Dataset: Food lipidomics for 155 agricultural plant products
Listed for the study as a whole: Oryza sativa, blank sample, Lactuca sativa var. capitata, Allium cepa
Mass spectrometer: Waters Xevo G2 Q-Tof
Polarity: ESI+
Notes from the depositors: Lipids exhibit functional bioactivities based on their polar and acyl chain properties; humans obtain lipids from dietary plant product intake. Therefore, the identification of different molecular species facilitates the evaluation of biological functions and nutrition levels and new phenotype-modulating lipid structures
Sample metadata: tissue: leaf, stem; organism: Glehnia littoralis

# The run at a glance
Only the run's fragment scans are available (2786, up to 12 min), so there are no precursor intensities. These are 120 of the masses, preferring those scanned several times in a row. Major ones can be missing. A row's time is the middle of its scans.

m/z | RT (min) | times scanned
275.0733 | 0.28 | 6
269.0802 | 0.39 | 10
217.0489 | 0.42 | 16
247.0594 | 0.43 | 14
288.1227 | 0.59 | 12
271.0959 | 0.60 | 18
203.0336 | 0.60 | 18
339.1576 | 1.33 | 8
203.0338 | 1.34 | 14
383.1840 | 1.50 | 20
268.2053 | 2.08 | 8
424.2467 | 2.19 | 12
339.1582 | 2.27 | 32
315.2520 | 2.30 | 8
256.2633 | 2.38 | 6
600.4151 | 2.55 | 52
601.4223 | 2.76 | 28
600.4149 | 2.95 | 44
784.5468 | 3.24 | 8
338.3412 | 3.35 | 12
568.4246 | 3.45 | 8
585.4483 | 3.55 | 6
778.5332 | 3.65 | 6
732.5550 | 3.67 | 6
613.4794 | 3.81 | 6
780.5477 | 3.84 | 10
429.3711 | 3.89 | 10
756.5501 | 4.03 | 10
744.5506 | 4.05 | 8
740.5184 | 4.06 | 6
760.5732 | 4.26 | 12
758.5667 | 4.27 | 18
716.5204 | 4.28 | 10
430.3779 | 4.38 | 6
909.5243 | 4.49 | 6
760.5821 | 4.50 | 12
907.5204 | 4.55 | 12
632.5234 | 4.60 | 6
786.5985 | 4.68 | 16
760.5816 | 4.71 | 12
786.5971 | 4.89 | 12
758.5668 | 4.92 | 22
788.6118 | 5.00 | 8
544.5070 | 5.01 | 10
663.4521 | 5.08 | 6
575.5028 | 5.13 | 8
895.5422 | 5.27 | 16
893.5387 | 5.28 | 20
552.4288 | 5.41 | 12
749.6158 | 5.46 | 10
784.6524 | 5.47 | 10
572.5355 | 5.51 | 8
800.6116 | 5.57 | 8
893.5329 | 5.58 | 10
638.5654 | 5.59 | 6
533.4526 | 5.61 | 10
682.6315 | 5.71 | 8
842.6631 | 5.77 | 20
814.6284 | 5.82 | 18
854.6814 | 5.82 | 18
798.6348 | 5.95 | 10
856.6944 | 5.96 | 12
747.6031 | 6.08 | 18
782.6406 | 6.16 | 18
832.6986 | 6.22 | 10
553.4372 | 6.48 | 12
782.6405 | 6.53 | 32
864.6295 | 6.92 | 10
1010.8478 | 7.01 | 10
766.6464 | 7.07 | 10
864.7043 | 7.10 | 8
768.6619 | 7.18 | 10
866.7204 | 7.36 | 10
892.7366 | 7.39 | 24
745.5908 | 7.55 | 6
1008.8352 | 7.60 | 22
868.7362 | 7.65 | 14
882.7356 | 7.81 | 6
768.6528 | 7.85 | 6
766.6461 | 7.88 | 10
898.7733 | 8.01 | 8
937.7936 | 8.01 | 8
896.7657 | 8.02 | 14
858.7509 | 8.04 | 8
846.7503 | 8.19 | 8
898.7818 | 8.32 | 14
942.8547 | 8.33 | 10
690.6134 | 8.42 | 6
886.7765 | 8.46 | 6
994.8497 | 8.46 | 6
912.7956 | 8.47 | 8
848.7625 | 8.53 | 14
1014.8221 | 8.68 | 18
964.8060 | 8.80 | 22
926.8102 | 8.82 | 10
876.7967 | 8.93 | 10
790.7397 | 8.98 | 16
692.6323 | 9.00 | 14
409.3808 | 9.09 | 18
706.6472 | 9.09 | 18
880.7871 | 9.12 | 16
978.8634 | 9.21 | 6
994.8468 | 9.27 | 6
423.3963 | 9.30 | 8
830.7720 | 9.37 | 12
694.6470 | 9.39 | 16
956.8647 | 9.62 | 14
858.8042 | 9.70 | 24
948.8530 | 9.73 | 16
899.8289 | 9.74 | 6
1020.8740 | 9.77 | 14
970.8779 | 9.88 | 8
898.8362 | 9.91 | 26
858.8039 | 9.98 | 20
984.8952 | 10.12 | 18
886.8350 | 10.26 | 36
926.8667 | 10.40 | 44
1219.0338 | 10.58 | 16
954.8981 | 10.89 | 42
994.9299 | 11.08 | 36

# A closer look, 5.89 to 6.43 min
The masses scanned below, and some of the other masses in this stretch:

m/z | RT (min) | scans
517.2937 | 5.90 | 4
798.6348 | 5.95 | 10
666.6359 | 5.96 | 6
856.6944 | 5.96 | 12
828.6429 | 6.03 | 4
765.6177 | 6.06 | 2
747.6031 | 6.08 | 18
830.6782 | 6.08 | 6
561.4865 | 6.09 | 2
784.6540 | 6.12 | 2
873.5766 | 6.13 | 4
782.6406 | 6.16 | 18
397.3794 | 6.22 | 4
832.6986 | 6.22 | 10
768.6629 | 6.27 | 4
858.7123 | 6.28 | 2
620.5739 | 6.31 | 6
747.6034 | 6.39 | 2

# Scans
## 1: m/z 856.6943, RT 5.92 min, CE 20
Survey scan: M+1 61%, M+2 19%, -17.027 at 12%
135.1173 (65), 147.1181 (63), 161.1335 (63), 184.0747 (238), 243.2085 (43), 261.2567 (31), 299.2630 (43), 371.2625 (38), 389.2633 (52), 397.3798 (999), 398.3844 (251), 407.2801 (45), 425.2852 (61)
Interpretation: Assigned ions: 425.2852 C31H37O+, 397.3798 C29H49+, 184.0747 C12H10NO+, 135.1173 C10H15+. The ion is C53H94NO7+. Estimated probability 0.99. Likely class: Steroids and steroid derivatives.

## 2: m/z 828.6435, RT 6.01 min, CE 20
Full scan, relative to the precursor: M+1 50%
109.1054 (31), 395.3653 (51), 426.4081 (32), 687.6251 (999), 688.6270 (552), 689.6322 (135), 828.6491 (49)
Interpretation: Fragments: 687.6251 C45H83O4+, 395.3653 C29H47+. PE 42:2, C47H90NO8P, [M+H]+; phosphatidylethanolamine by its class-specific fragments.

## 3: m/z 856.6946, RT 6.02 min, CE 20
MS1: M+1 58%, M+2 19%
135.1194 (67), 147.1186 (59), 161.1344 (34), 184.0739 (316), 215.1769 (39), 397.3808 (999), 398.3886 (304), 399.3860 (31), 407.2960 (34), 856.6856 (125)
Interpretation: Peaks explained: 407.2960 C28H39O2+, 397.3808 C29H49+. C53H90O7, [M+NH4]+: *OCC1OC(OC2CCC3(C)C(=CCC4C3CCC3(C)C(C(C)CCC(CC)C(C)C)CCC43)C2)C(O)C(O)C1O with * = one 18:2 acyl chain or an isomer (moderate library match).

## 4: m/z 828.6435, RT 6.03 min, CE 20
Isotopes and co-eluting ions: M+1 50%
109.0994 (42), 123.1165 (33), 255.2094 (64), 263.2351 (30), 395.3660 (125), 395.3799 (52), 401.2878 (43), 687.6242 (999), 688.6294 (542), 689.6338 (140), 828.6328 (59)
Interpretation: Assigned product ions: 395.3660 C29H47+, 255.2094 C19H27+. phosphatidylethanolamine; PE 42:2; C47H90NO8P; [M+H]+. Sum composition; the individual chains are not resolved.

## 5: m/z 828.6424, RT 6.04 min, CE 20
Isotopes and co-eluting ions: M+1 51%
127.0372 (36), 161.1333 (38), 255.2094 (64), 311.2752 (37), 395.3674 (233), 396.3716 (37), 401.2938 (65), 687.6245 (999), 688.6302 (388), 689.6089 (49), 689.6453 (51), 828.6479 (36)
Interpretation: Peaks explained: 689.6453 C45H85O4+, 689.6089 C44H81O5+, 395.3674 C29H47+, 255.2094 C19H27+. Level 3: PE 42:2 | C47H90NO8P | [M+H]+.

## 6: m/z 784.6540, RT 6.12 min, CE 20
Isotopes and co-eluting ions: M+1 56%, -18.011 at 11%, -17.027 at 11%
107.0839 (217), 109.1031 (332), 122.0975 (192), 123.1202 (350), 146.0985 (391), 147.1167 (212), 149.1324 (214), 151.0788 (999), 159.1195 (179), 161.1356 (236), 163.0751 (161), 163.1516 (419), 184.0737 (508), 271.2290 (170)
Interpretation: Small ions: 149.1324 C11H17+, 147.1167 C11H15+.

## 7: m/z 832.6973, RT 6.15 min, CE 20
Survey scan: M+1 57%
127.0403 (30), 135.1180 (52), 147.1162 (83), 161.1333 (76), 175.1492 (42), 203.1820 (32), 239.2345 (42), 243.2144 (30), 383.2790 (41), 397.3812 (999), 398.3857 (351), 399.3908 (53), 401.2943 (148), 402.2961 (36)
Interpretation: Assigned product ions: 397.3812 C29H49+, 383.2790 C22H39O5+, 161.1333 C12H17+, 147.1162 C11H15+. [M+NH4]+, C51H90O7, CCCCCCCCCCCCCCCC(=O)OCC1OC(OC2CCC3(C)C(=CCC4C3CCC3(C)C(C(C)CCC(CC)C(C)C)CCC43)C2)C(O)C(O)C1O, Sitoindoside I [level 2] Chain, branch and double-bond positions are not determined.

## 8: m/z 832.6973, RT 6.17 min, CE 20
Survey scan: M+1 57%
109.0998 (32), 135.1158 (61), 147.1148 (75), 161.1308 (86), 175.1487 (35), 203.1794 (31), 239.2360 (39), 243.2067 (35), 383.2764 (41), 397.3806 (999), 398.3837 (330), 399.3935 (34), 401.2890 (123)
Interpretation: Fragments: 401.2890 C22H41O6+, 397.3806 C29H49+. [M+NH4]+, C51H90O7, CCCCCCCCCCCCCCCC(=O)OCC1OC(OC2CCC3(C)C(=CCC4C3CCC3(C)C(C(C)CCC(CC)C(C)C)CCC43)C2)C(O)C(O)C1O, Sitoindoside I [level 2] Chain isomers are possible.

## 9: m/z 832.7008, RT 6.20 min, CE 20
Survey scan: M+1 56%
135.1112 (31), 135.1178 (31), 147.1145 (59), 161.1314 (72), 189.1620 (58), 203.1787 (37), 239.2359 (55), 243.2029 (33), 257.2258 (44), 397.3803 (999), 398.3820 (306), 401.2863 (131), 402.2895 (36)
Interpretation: Assigned product ions: 401.2863 C29H37O+, 397.3803 C29H49+, 239.2359 C16H31O+, 161.1314 C12H17+. Putatively Sitoindoside I (C51H90O7, [M+NH4]+): C1=C2CC(OC3OC(COC(=O)CCCCCCCCCCCCCCC)C(O)C(O)C3O)CCC2(C)C2CCC3(C)C(C(C)CCC(CC)C(C)C)CCC3C2C1 Chain isomers are possible. Belongs to Steroids and steroid derivatives.

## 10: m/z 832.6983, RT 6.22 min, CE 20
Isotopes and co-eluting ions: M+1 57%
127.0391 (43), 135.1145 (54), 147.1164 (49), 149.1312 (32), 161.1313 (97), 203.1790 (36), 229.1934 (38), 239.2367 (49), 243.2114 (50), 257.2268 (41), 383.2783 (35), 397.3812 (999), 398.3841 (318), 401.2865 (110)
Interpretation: Fragment formulas: 401.2865 C22H41O6+, 397.3812 C29H49+, 243.2114 C18H27+, 239.2367 C16H31O+, 161.1313 C12H17+, 147.1164 C11H15+. C51H90O7, seen as [M+NH4]+. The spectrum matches Sitoindoside I, CCCCCCCCCCCCCCCC(=O)OCC1OC(OC2CCC3(C)C(=CCC4C3CCC3(C)C(C(C)CCC(CC)C(C)C)CCC43)C2)C(O)C(O)C1O (MSI level 2). Chain, branch and double-bond positions are not determined. Belongs to Steroids and steroid derivatives.

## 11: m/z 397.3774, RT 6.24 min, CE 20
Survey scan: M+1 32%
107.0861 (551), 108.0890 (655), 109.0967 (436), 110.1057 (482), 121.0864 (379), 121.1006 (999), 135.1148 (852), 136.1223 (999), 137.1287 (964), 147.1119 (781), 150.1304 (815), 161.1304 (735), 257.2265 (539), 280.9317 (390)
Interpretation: Small ions: 147.1119 C6H15N2O2+, 107.0861 C8H11+.

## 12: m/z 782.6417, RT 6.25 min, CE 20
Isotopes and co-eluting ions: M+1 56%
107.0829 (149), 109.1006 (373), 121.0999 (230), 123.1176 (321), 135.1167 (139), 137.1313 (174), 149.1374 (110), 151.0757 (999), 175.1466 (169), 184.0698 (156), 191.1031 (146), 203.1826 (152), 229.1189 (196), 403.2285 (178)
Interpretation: Small ions: 135.1167 C10H15+, 123.1176 C9H15+, 109.1006 C8H13+.

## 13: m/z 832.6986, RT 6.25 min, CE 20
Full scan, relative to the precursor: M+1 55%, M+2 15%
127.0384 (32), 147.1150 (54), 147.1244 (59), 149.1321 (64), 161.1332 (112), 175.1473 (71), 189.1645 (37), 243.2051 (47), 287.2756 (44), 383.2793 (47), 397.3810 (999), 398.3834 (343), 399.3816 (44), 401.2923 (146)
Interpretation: Peaks explained: 397.3810 C29H49+, 175.1473 C13H19+, 161.1332 C12H17+. [M+NH4]+ of C51H90O7; a weak lead is Sitoindoside I, CCCCCCCCCCCCCCCC(=O)OCC1OC(OC2CCC3(C)C(=CCC4C3CCC3(C)C(C(C)CCC(CC)C(C)C)CCC43)C2)C(O)C(O)C1O or something close to it. Estimated probability 0.64. Likely class: Steroids and steroid derivatives.

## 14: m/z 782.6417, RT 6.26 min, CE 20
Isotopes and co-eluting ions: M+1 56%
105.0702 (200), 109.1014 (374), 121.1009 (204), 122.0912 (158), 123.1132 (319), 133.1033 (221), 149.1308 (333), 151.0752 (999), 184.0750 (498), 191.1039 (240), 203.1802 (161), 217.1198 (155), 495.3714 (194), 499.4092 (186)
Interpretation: Small ions: 109.1014 C8H13+, 105.0702 C8H9+.

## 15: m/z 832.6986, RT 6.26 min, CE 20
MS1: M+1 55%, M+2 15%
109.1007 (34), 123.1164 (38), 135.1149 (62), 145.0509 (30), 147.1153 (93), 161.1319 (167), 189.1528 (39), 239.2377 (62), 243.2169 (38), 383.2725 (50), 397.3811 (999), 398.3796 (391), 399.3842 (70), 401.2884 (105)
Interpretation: Fragment formulas: 401.2884 C22H41O6+, 398.3796 C28H48N+, 397.3811 C29H49+, 161.1319 C12H17+. The ion is C51H94NO7+. Estimated probability 1.00.

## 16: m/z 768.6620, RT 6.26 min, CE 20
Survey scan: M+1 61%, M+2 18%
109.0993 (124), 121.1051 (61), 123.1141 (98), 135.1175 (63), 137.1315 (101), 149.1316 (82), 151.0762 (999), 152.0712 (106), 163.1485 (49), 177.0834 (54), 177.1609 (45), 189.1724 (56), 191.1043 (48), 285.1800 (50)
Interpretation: Fragment formulas: 152.0712 C8H10NO2+, 151.0762 C9H11O2+. The ion is C53H86NO2+. Estimated probability 0.91.

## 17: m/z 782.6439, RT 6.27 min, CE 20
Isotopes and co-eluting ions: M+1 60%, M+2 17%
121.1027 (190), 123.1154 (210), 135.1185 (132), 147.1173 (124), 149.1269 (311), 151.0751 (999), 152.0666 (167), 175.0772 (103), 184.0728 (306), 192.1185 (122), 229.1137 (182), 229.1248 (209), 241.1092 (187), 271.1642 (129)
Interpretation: Small ions: 147.1173 C11H15+.

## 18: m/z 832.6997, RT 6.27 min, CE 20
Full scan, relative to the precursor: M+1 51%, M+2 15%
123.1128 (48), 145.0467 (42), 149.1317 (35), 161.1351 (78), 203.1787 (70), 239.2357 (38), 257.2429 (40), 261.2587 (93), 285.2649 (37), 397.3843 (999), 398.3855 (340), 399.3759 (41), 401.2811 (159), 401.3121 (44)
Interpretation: [M+NH4]+ of C51H90O7; probably Sitoindoside I, CCCCCCCCCCCCCCCC(=O)OCC1OC(OC2CCC3(C)C(=CCC4C3CCC3(C)C(C(C)CCC(CC)C(C)C)CCC43)C2)C(O)C(O)C1O or a near isomer. Estimated probability 0.75. Likely class: Steroids and steroid derivatives.
Ranked candidates for C51H90O7 [M+NH4]+:
Sitoindoside I, CCCCCCCCCCCCCCCC(=O)OCC1OC(OC2CCC3(C)C(=CCC4C3CCC3(C)C(C(C)CCC(CC)C(C)C)CCC43)C2)C(O)C(O)C1O: 0.43
CCCCCCCCCCCCCCCC(=O)OCC1OC(O)C(O)C(OC2CCC3(C)C(=CCC4C3CCC3(C)C(C(C)CCC(CC)C(C)C)CCC43)C2)C1O: 0.06
not listed: 0.51

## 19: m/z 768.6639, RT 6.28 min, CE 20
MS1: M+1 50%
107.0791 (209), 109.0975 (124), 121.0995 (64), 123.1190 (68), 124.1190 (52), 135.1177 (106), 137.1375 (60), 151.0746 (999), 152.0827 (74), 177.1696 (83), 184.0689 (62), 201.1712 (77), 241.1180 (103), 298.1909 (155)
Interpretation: Peaks explained: 151.0746 C9H11O2+, 135.1177 C10H15+. Tentative composition C53H86NO2+. Estimated probability 0.57.
Ranked candidates for C53H82O2 [M+NH4]+:
plastoquinol-9, CC(C)=CCCC(C)=CCCC(C)=CCCC(C)=CCCC(C)=CCCC(C)=CCCC(C)=CCCC(C)=CCCC(C)=CCc1cc(O)c(C)c(C)c1O: 0.31
not listed: 0.69

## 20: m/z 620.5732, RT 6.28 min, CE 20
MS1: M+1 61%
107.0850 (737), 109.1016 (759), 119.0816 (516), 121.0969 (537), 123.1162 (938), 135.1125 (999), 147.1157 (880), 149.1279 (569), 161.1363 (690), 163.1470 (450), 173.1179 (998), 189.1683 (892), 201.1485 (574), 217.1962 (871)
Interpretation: Small ions: 149.1279 C6H17N2O2+, 123.1162 C9H15+, 109.1016 C8H13+, 107.0850 C8H11+.

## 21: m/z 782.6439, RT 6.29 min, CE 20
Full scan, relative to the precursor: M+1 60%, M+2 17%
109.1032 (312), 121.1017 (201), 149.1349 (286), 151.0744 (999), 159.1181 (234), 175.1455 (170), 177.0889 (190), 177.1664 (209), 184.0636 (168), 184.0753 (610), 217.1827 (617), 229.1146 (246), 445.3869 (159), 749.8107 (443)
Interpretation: Unassigned.

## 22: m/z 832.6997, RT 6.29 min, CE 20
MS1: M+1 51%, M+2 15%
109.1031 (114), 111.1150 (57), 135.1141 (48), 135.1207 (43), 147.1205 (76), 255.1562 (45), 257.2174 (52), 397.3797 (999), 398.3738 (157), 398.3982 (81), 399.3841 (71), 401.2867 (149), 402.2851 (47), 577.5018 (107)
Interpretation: Assigned product ions: 577.5018 C33H69O7+, 402.2851 C21H40NO6+, 401.2867 C22H41O6+, 398.3982 C25H52NO2+, 397.3797 C29H49+. [M+NH4]+ of C51H90O7; probably Sitoindoside I, CCCCCCCCCCCCCCCC(=O)OCC1OC(OC2CCC3(C)C(=CCC4C3CCC3(C)C(C(C)CCC(CC)C(C)C)CCC43)C2)C(O)C(O)C1O or a near isomer. Estimated probability 0.75. Likely class: Steroids and steroid derivatives.
Ranked candidates for C51H90O7 [M+NH4]+:
Sitoindoside I, CCCCCCCCCCCCCCCC(=O)OCC1OC(OC2CCC3(C)C(=CCC4C3CCC3(C)C(C(C)CCC(CC)C(C)C)CCC43)C2)C(O)C(O)C1O: 0.32
not listed: 0.68

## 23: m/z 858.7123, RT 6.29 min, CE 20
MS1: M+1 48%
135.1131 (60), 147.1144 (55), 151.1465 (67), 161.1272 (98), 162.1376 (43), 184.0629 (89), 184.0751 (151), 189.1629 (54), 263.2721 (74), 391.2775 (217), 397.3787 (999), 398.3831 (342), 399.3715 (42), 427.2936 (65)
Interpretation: The ion is C53H96NO7+. A better scan would help confirm this. Some main peaks are unassigned, so the spectrum may be mixed.

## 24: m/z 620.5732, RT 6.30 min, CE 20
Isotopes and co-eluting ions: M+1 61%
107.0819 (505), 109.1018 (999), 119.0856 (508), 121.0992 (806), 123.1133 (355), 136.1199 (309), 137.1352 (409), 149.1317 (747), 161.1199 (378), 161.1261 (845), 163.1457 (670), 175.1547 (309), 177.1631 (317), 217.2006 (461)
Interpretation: Small ions: 149.1317 C11H17+, 119.0856 C9H11+, 109.1018 C8H13+.

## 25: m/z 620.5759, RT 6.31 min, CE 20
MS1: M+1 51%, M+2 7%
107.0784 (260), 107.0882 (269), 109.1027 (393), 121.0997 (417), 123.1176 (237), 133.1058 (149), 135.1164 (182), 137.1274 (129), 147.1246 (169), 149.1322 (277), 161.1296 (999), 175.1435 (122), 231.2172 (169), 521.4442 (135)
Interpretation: Small ions: 149.1322 C11H17+, 147.1246 C5H15N4O+, 135.1164 C10H15+, 123.1176 C9H15+.

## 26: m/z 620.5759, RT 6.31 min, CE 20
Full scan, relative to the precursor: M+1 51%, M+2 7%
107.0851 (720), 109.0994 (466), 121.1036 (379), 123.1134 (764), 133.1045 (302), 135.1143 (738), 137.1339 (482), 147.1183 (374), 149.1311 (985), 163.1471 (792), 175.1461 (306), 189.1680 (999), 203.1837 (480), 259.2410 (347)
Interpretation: Small ions: 107.0851 C8H11+.

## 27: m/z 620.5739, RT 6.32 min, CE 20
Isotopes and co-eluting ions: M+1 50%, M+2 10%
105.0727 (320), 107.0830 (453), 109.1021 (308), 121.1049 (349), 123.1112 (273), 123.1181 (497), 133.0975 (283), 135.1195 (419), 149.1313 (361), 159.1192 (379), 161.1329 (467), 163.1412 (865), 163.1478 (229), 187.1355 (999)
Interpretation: Small ions: 163.1478 C12H19+, 161.1329 C12H17+, 109.1021 C8H13+.

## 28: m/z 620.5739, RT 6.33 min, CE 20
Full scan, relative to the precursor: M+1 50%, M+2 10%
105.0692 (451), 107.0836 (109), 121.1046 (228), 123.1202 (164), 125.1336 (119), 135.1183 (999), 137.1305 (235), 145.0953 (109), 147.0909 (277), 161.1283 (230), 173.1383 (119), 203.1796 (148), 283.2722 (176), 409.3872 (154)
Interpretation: Small ions: 173.1383 C7H17N4O+, 147.0909 C9H11N2+, 105.0692 C8H9+.

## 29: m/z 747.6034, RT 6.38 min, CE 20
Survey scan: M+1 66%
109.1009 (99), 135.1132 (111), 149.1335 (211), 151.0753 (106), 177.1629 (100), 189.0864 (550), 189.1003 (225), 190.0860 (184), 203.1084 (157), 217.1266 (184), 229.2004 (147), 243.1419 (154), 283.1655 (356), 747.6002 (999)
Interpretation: Small ions: 109.1009 C8H13+.

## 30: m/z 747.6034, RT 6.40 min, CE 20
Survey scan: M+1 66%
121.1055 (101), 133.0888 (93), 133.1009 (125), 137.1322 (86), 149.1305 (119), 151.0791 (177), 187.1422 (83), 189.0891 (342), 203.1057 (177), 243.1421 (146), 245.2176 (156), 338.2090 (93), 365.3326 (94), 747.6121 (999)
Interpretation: Small ions: 137.1322 C10H17+, 133.1009 C10H13+.

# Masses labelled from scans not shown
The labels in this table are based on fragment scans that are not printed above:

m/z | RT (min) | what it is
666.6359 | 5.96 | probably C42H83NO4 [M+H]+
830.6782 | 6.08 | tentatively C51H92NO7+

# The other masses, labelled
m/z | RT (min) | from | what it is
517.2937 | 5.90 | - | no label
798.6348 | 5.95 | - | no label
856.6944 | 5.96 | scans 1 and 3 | probably C53H90O7 [M+NH4]+
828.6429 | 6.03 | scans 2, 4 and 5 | PE 42:2, C47H90NO8P [M+H]+
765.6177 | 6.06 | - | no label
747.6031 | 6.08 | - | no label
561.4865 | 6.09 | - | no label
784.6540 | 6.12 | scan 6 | no label
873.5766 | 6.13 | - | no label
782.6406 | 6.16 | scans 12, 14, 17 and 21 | no label
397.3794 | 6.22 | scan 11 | no label
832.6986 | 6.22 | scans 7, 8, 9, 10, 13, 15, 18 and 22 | putatively Sitoindoside I or an isomer, C51H90O7 [M+NH4]+
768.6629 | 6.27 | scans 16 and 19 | C53H86NO2+
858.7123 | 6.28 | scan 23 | probably C53H96NO7+ (the spectrum may be mixed)
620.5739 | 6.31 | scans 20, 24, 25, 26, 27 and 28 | no label
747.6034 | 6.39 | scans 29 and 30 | no label